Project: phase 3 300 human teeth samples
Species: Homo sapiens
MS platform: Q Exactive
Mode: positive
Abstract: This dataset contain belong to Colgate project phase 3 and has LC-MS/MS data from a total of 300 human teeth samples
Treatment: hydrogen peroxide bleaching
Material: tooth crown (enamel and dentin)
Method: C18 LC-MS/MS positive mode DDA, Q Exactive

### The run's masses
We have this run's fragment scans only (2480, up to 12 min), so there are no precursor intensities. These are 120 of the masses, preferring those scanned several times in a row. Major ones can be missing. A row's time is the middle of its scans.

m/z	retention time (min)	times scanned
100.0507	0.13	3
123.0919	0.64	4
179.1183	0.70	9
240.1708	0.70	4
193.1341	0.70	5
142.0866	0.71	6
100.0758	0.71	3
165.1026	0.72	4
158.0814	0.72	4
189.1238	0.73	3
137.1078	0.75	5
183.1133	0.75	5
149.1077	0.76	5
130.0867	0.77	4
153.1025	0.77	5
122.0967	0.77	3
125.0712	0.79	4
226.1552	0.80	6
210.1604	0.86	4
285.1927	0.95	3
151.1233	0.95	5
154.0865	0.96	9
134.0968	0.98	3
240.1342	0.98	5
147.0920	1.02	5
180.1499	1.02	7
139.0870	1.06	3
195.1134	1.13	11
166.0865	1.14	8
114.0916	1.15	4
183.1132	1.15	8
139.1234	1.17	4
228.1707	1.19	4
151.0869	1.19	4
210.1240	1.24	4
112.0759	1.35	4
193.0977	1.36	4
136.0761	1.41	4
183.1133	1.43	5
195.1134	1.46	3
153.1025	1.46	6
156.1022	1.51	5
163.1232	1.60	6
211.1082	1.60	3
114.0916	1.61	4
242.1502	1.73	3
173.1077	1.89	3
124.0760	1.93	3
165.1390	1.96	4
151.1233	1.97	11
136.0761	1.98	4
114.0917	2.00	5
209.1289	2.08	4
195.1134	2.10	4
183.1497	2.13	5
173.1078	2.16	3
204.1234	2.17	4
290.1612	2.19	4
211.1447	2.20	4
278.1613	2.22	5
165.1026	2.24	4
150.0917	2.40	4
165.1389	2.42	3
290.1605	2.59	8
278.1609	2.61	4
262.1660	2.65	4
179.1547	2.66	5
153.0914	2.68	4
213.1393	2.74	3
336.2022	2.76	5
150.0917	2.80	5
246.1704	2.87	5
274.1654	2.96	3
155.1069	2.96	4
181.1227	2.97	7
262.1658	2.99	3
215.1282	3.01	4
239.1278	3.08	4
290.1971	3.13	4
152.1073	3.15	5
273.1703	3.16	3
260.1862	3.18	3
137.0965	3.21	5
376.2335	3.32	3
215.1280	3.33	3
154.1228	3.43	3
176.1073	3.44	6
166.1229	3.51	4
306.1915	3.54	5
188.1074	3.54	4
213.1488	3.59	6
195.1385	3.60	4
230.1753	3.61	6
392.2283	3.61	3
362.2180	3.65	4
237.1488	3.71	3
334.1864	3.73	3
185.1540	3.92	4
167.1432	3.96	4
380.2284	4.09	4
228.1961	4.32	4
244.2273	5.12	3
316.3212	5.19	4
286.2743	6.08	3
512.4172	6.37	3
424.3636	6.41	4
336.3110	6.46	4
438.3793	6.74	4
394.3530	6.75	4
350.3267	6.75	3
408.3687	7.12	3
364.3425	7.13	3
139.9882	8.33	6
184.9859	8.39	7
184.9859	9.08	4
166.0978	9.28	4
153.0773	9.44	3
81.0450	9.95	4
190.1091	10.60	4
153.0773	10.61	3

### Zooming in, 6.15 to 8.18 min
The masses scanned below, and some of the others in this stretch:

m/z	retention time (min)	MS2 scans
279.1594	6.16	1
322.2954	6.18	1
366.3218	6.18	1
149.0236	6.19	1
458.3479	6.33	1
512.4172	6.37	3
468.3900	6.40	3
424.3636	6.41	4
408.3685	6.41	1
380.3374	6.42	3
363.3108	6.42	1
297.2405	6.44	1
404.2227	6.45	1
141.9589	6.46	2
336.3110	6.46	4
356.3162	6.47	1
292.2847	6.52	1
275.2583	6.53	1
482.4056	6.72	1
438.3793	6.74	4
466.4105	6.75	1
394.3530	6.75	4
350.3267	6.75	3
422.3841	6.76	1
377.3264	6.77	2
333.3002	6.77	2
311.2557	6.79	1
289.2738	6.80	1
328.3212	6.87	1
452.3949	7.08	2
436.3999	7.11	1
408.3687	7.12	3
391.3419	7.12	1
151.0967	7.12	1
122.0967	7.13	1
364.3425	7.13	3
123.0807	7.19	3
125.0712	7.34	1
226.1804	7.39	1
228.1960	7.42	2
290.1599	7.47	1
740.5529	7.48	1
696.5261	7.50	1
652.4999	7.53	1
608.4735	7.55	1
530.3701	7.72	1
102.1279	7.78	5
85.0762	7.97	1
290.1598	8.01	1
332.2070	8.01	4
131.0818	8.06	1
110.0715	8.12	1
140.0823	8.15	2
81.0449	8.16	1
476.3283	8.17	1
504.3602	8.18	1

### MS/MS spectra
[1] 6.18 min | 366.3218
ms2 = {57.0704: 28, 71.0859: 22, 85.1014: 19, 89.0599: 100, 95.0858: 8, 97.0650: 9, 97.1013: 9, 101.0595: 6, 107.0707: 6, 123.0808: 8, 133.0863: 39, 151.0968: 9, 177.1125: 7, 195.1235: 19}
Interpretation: C19H44NO5+; most likely C19H40O5 as [M+NH4]+. No structure assigned. Confidence 0.95.
Structure candidates for C19H40O5 [M+NH4]+, most likely first: 2-[2-[2-(2-undecoxyethoxy)ethoxy]ethoxy]ethanol, CCCCCCCCCCCOCCOCCOCCOCCO: 0.50 | 2-[2-[2-[2-(9-methyldecoxy)ethoxy]ethoxy]ethoxy]ethanol, CC(C)CCCCCCCCOCCOCCOCCOCCO: 0.04 | none of these: 0.46

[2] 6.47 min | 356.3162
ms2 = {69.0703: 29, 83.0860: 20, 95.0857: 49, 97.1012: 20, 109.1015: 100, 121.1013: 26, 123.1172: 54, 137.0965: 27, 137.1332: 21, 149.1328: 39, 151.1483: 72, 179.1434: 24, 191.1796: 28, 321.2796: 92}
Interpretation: C21H42NO3+; most likely C21H38O3 as [M+NH4]+. No structure assigned. Confidence 0.96.

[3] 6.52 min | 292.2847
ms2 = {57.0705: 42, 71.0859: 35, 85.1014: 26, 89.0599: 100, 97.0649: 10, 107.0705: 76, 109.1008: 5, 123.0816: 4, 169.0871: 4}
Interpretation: C16H38NO3+; most likely C16H34O3 as [M+NH4]+. No structure assigned. Confidence 0.94. Likely class: Organooxygen compounds.
Structure candidates for C16H34O3 [M+NH4]+, most likely first: 2-(2-dodecoxyethoxy)ethanol, CCCCCCCCCCCCOCCOCCO: 0.10 | none of these: 0.90

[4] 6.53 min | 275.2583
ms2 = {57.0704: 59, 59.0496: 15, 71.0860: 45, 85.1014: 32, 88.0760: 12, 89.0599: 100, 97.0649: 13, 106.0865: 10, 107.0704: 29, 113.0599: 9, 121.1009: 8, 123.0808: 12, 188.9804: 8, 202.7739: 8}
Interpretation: Comes out with scan 3, and the two masses fit one molecule, C16H34O3, as [M+NH4]+ there and [M+H]+ here. Tentatively 2-(2-dodecoxyethoxy)ethanol, CCCCCCCCCCCCOCCOCCO or a related isomer (C16H34O3, [M+H]+). Confidence 0.67.

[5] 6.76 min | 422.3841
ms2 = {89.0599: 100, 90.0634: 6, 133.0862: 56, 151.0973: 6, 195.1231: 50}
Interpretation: C23H52NO5+; most likely C23H48O5 as [M+NH4]+. No structure assigned. Confidence 0.92.
Structure candidates for C23H48O5 [M+NH4]+, most likely first: 2-[2-[2-(2-pentadecoxyethoxy)ethoxy]ethoxy]ethanol, CCCCCCCCCCCCCCCOCCOCCOCCOCCO: 0.48 | none of these: 0.52

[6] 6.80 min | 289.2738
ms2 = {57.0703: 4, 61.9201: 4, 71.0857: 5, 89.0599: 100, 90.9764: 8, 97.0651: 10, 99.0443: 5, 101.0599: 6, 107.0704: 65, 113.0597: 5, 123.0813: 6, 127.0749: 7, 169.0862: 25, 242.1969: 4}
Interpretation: C17H37O3+; most likely C17H36O3 as [M+H]+. No structure assigned. Confidence 0.95. Likely class: Organooxygen compounds.
Structure candidates for C17H36O3 [M+H]+, most likely first: 2-(2-tridecoxyethoxy)ethanol, CCCCCCCCCCCCCOCCOCCO: 0.45 | none of these: 0.55

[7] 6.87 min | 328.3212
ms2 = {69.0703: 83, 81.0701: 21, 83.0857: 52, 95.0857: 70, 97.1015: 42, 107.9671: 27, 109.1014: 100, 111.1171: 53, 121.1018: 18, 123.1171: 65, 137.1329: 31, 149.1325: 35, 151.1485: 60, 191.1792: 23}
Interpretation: C20H42NO2+; most likely C20H38O2 as [M+NH4]+. No structure assigned. Confidence 0.94.

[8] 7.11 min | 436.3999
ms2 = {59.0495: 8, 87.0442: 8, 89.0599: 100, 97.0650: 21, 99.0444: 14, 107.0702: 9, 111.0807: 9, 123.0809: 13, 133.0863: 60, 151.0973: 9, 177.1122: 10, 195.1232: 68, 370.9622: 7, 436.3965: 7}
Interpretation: Fragments: 195.1232 C8H19O5+, 151.0973 C6H15O4+, 111.0807 C7H11O+, 107.0702 C4H11O3+, 99.0444 C5H7O2+, 97.0650 C6H9O+. C24H54NO5+; most likely C24H50O5 as [M+NH4]+. No structure assigned. Confidence 0.92.
Structure candidates for C24H50O5 [M+NH4]+, most likely first: 2-[2-[2-(2-hexadecoxyethoxy)ethoxy]ethoxy]ethanol, CCCCCCCCCCCCCCCCOCCOCCOCCOCCO: 0.51 | none of these: 0.49

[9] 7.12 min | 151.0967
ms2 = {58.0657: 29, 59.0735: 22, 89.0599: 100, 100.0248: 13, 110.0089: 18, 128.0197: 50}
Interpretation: [M+H]+ of C6H14O4, probably Triethylene glycol, OCCOCCOCCO.

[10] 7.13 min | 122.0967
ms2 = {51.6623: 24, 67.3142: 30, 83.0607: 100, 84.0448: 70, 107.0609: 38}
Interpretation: Ion formula probably C8H12N+. A better scan would help confirm this. Much of the strong signal is not assigned to this ion.

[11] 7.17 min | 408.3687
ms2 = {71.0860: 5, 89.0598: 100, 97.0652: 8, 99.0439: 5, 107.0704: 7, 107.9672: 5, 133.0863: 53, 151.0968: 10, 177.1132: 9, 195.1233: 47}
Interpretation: Tentatively 2-[2-[2-(2-tetradecoxyethoxy)ethoxy]ethoxy]ethanol, CCCCCCCCCCCCCCOCCOCCOCCOCCO or a related isomer (C22H46O5, [M+NH4]+). Confidence 0.63. Likely class: Organooxygen compounds.

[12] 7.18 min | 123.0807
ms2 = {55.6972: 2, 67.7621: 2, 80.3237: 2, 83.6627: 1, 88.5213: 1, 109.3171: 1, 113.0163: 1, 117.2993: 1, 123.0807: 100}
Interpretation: Ion formula C8H11O+; adduct and structure open. A better scan would help confirm this.

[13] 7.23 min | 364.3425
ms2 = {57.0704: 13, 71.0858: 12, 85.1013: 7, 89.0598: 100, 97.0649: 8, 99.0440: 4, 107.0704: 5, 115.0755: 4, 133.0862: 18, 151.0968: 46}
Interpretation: Tentatively 2-[2-(2-tetradecoxyethoxy)ethoxy]ethanol, CCCCCCCCCCCCCCOCCOCCOCCO or a related isomer (C20H42O4, [M+NH4]+). Confidence 0.58. Likely class: Organooxygen compounds.

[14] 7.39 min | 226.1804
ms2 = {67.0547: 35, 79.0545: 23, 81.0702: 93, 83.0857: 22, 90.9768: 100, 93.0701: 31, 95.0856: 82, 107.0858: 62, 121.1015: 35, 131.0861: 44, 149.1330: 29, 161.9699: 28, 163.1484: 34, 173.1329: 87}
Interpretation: Ion formula C13H24NO2+; adduct and structure open. A better scan would help confirm this. Confidence 0.98.

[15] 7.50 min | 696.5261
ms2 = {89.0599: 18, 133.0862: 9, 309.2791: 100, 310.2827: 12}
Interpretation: Tentatively CCCCCCCCC=CCCCCCCCC(=O)OCCOCCOCCOCCOCCOCCOCCOCCOCCO or a related isomer (C36H70O11, [M+NH4]+). Confidence 0.65.

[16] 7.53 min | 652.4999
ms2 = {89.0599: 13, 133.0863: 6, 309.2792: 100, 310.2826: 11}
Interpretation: Tentatively CCCCCCCCC=CCCCCCCCC(=O)OCCOCCOCCOCCOCCOCCOCCOCCO or a related isomer (C34H66O10, [M+NH4]+). Confidence 0.59.

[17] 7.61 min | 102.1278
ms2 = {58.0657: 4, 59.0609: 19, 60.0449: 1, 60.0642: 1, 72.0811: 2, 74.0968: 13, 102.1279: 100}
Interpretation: Fragments: 74.0968 C4H12N+, 72.0811 C4H10N+, 58.0657 C3H8N+. Ion formula C6H16N+; adduct and structure open.

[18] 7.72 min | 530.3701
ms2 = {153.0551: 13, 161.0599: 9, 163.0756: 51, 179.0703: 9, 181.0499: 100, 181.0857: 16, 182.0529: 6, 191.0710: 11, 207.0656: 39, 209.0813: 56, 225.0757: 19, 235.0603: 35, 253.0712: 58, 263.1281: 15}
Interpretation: C28H52NO8+; most likely C28H48O8 as [M+NH4]+. No structure assigned. Confidence 0.87.

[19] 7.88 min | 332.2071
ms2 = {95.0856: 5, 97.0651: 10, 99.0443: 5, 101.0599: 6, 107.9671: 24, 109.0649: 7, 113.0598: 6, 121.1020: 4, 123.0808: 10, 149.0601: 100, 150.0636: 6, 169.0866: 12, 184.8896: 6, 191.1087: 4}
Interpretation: C16H30NO6+; most likely C16H26O6 as [M+NH4]+. No structure assigned. A better scan would help confirm this. Confidence 0.82.

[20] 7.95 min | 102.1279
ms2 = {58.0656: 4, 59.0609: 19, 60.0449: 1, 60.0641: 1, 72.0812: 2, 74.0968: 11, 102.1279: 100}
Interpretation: Ion formula C6H16N+; adduct and structure open.

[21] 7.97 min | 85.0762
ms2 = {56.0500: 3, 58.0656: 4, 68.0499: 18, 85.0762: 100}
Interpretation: C4H9N2+; most likely C4H8N2 as [M+H]+. No structure assigned. Confidence 0.71.
Structure candidates for C4H8N2 [M+H]+, most likely first: 4-aminobutanenitrile, N#CCCCN: 0.06 | 2-methylpropane-1,3-diimine, CC(C=N)C=N: 0.04 | none of these: 0.90

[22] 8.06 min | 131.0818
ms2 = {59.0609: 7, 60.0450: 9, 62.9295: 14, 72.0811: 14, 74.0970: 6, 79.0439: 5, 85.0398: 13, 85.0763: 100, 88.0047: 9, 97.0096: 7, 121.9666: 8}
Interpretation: Fragments: 85.0763 C4H9N2+, 85.0398 C3H5N2O+, 72.0811 C4H10N+, 60.0450 C2H6NO+. C5H11N2O2+; most likely C5H10N2O2 as [M+H]+. No structure assigned. Confidence 0.85. Likely class: Carboxylic acids and derivatives.
Structure candidates for C5H10N2O2 [M+H]+, most likely first: O=C(O)C1CCCNN1: 0.20 | 1-amino-l-proline, NN1CCCC1C(=O)O: 0.06 | piperazine-2-carboxylic acid, O=C(O)C1CNCCN1: 0.05 | none of these: 0.69

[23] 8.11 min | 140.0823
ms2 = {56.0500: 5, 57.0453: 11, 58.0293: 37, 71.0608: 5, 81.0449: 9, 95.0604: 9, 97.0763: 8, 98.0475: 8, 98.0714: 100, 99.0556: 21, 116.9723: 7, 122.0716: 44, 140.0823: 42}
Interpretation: C6H10N3O+; most likely C6H9N3O as [M+H]+. No structure assigned. Confidence 0.85.

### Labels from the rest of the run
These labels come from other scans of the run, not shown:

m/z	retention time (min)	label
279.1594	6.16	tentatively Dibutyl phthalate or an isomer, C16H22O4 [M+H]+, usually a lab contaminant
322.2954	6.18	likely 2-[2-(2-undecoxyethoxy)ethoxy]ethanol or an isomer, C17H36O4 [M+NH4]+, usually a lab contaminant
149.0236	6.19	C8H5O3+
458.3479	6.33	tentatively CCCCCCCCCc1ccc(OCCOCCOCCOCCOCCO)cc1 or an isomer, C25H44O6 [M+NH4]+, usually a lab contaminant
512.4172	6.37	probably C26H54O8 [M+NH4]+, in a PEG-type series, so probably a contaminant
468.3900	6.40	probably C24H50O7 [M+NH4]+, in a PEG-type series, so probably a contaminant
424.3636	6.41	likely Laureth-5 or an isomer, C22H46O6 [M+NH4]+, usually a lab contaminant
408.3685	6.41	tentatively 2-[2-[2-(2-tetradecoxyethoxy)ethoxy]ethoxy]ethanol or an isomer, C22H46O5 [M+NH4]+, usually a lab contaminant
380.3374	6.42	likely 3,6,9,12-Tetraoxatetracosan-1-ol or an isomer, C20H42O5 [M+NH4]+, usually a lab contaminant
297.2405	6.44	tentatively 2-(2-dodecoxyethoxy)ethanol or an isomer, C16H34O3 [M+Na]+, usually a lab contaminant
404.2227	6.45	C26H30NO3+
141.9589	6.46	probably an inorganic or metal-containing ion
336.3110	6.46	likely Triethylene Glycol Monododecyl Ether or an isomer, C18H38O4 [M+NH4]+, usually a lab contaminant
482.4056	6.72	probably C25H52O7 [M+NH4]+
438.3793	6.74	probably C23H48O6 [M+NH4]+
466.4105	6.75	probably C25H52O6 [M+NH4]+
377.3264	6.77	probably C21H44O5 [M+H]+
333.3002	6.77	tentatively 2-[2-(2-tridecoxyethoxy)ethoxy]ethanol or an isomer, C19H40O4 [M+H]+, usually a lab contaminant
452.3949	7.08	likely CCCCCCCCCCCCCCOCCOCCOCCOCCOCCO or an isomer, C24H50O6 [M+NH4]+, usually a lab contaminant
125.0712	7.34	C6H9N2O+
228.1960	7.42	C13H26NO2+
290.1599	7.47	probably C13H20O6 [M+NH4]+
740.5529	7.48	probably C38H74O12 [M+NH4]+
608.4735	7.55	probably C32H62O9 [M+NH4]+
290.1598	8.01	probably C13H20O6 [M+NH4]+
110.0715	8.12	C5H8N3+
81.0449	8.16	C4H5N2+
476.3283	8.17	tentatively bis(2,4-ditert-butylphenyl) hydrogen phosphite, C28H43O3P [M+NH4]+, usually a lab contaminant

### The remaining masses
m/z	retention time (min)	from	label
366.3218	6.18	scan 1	probably C19H40O5 [M+NH4]+
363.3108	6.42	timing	probably [M+H]+ of the molecule that gives 380.3374 (likely 3,6,9,12-Tetraoxatetracosan-1-ol or an isomer), usually a lab contaminant
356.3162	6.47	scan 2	probably C21H38O3 [M+NH4]+
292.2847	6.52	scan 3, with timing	probably [M+NH4]+ of the molecule that gives 275.2583 (tentatively 2-(2-dodecoxyethoxy)ethanol or an isomer), usually a lab contaminant
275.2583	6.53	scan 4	tentatively 2-(2-dodecoxyethoxy)ethanol or an isomer, C16H34O3 [M+H]+, usually a lab contaminant
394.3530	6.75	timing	probably [M+NH4]+ of the molecule that gives 377.3264 (C21H44O5)
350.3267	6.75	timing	probably [M+NH4]+ of the molecule that gives 333.3002 (tentatively 2-[2-(2-tridecoxyethoxy)ethoxy]ethanol or an isomer), usually a lab contaminant
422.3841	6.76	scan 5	probably C23H48O5 [M+NH4]+
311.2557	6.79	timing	probably [M+Na]+ of the molecule that gives 289.2738 (C17H36O3)
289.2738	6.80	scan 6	probably C17H36O3 [M+H]+
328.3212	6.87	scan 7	probably C20H38O2 [M+NH4]+
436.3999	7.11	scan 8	probably C24H50O5 [M+NH4]+
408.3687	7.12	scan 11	tentatively 2-[2-[2-(2-tetradecoxyethoxy)ethoxy]ethoxy]ethanol or an isomer, C22H46O5 [M+NH4]+, usually a lab contaminant
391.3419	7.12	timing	probably [M+H]+ of the molecule that gives 408.3687 (C22H46O5), usually a lab contaminant
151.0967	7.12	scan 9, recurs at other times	likely Triethylene glycol, C6H14O4 [M+H]+, usually a lab contaminant (perhaps background, or a peak's tail)
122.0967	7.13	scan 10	tentatively C8H12N+ (the spectrum may be mixed)
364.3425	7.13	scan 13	tentatively 2-[2-(2-tetradecoxyethoxy)ethoxy]ethanol or an isomer, C20H42O4 [M+NH4]+, usually a lab contaminant
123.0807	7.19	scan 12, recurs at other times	probably C8H11O+ (perhaps background, or a peak's tail)
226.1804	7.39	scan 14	probably C13H24NO2+
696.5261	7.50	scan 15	tentatively CCCCCCCCC=CCCCCCCCC(=O)OCCOCCOCCOCCOCCOCCOCCOCCOCCO or an isomer, C36H70O11 [M+NH4]+, usually a lab contaminant
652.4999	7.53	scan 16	tentatively CCCCCCCCC=CCCCCCCCC(=O)OCCOCCOCCOCCOCCOCCOCCOCCO or an isomer, C34H66O10 [M+NH4]+, usually a lab contaminant
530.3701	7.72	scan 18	probably C28H48O8 [M+NH4]+
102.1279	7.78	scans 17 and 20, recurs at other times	probably C6H16N+ (perhaps background, or a peak's tail)
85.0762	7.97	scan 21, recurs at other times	probably C4H8N2 [M+H]+ (perhaps background, or a peak's tail)
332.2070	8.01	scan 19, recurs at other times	probably C16H26O6 [M+NH4]+ (perhaps background, or a peak's tail)
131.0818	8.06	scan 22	probably C5H10N2O2 [M+H]+
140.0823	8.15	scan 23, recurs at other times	probably C6H9N3O [M+H]+ (perhaps background, or a peak's tail)
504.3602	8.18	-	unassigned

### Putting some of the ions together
- At 6.42 min, 2 masses probably come from one molecule, likely 3,6,9,12-Tetraoxatetracosan-1-ol or an isomer (C20H42O5), usually a lab contaminant: 380.3374 [M+NH4]+ and 363.3108 [M+H]+.
- At 6.53 min, 2 masses probably come from one molecule, tentatively 2-(2-dodecoxyethoxy)ethanol or an isomer (C16H34O3), usually a lab contaminant: 275.2583 [M+H]+ and 292.2847 [M+NH4]+.
- At 6.77 min, 2 masses probably come from one molecule, C21H44O5: 377.3264 [M+H]+ and 394.3530 [M+NH4]+.
- At 6.77 min, 2 masses probably come from one molecule, tentatively 2-[2-(2-tridecoxyethoxy)ethoxy]ethanol or an isomer (C19H40O4), usually a lab contaminant: 333.3002 [M+H]+ and 350.3267 [M+NH4]+.
- At 6.80 min, 2 masses probably come from one molecule, C17H36O3: 289.2738 [M+H]+ and 311.2557 [M+Na]+.
- At 7.12 min, 2 masses probably come from one molecule, tentatively 2-[2-[2-(2-tetradecoxyethoxy)ethoxy]ethoxy]ethanol or an isomer (C22H46O5), usually a lab contaminant: 408.3687 [M+NH4]+ and 391.3419 [M+H]+.